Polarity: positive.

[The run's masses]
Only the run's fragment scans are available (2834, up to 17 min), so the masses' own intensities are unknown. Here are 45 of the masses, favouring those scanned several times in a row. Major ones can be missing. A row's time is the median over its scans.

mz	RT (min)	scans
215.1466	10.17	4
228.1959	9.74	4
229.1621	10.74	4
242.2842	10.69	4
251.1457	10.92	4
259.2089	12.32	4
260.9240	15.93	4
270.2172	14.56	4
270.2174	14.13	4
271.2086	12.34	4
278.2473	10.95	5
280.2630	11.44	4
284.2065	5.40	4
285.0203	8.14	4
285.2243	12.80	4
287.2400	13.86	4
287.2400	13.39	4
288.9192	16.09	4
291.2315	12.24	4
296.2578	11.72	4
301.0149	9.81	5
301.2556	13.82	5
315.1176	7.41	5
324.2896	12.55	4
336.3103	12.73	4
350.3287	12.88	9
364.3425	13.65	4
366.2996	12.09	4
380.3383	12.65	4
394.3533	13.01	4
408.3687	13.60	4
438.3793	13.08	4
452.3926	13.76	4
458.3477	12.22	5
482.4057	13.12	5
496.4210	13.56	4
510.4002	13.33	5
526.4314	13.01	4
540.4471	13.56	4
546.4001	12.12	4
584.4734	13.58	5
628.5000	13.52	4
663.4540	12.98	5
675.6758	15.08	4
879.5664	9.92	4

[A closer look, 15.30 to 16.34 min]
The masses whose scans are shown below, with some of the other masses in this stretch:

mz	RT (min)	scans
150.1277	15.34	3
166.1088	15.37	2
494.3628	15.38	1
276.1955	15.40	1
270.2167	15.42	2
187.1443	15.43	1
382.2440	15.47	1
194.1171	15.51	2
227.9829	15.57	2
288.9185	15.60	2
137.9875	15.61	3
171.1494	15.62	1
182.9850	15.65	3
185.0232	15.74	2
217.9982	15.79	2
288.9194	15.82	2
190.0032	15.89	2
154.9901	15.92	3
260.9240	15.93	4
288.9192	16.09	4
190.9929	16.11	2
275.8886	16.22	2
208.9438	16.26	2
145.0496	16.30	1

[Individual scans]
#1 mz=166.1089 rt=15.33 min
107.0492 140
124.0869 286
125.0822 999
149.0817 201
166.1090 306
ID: Ion formula C7H12N5+; adduct and structure open.
Assigned peaks: 166.1090 C7H12N5+ precursor | 149.0817 C7H9N4+ | 125.0822 C5H9N4+ | 124.0869 C6H10N3+

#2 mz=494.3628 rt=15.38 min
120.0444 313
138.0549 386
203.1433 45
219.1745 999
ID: Ion formula probably C32H48NO3+.
Assigned peaks: 219.1745 C15H23O+ | 203.1433 C14H19O+ | 138.0549 C7H8NO2+ | 120.0444 C7H6NO+

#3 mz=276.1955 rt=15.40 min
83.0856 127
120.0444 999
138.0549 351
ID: C17H26NO2+; most likely C17H25NO2 as [M+H]+. No structure assigned.
Structure candidates for C17H25NO2 [M+H]+, most likely first: Menthyl anthranilate, CC1CCC(C(C)C)C(OC(=O)c2ccccc2N)C1 (0.53) | Citronellyl anthranilate, CC(C)=CCCC(C)CCOC(=O)c1ccccc1N (0.15) | something else (0.32)
Assigned peaks: 138.0549 C7H8NO2+ | 120.0444 C7H6NO+ | 83.0856 C6H11+

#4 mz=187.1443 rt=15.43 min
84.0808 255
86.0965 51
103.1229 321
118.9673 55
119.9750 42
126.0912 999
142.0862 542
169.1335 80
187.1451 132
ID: Ion formula C9H19N2O2+; adduct and structure open.
Assigned peaks: 187.1451 C9H19N2O2+ precursor | 169.1335 C9H17N2O+ | 142.0862 C7H12NO2+ | 126.0912 C7H12NO+ | 103.1229 C5H15N2+ | 86.0965 C5H12N+ | 84.0808 C5H10N+

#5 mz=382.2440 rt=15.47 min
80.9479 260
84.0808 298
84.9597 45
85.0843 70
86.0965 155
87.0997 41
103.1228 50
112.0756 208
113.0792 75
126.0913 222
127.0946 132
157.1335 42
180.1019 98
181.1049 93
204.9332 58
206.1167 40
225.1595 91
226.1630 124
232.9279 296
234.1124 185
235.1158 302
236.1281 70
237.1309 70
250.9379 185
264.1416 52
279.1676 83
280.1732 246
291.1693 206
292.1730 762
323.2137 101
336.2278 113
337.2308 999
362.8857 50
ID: Fragments with one fitting formula: 103.1228 C5H15N2+, 86.0965 C5H12N+, 84.0808 C5H10N+. Commonly read as 86.0965 (leucine or isoleucine immonium), 84.0808 (lysine or pipecolate immonium), though other structures fit.

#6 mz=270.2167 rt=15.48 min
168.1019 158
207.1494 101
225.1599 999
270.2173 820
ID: C14H28N3O2+; most likely C14H27N3O2 as [M+H]+. No structure assigned.
Assigned peaks: 270.2173 C14H28N3O2+ precursor | 225.1599 C12H21N2O2+ | 207.1494 C12H19N2O+ | 168.1019 C9H14NO2+

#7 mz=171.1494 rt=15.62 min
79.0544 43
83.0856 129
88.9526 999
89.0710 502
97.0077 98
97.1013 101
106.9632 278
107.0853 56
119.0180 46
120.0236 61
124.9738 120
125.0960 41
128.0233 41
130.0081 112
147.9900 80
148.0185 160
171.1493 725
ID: C9H19N2O+; most likely C9H18N2O as [M+H]+. No structure assigned. Some main peaks are unassigned, so the spectrum may be mixed.

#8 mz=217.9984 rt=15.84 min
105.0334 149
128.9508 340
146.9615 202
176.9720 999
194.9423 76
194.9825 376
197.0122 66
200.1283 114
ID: Reads as inorganic or metal-containing ion.

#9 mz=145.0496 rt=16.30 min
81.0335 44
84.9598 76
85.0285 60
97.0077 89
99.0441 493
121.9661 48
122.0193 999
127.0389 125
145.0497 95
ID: Ion formula C6H9O4+; adduct and structure open. Some main peaks are unassigned, so the spectrum may be mixed.

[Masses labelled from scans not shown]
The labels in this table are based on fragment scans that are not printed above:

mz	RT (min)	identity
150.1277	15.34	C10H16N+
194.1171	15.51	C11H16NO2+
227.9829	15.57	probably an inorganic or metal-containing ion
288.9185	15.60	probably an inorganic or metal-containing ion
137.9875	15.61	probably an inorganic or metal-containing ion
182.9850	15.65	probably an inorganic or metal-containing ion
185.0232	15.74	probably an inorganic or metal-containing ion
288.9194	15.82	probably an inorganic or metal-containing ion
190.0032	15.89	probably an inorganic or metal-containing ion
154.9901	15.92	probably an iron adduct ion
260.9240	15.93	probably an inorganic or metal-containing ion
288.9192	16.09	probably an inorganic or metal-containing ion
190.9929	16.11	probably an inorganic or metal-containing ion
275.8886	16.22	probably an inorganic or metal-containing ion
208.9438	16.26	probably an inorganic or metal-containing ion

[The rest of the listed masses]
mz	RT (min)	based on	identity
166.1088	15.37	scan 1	C7H12N5+
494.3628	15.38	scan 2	tentatively C32H48NO3+
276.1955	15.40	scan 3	probably C17H25NO2 [M+H]+
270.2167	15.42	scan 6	probably C14H27N3O2 [M+H]+
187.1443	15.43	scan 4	C9H19N2O2+
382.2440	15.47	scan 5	unknown
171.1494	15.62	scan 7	probably C9H18N2O [M+H]+ (the spectrum may be mixed)
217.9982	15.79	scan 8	probably an inorganic or metal-containing ion
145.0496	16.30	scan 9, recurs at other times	probably C6H9O4+ (the spectrum may be mixed) (perhaps background, or a peak's tail)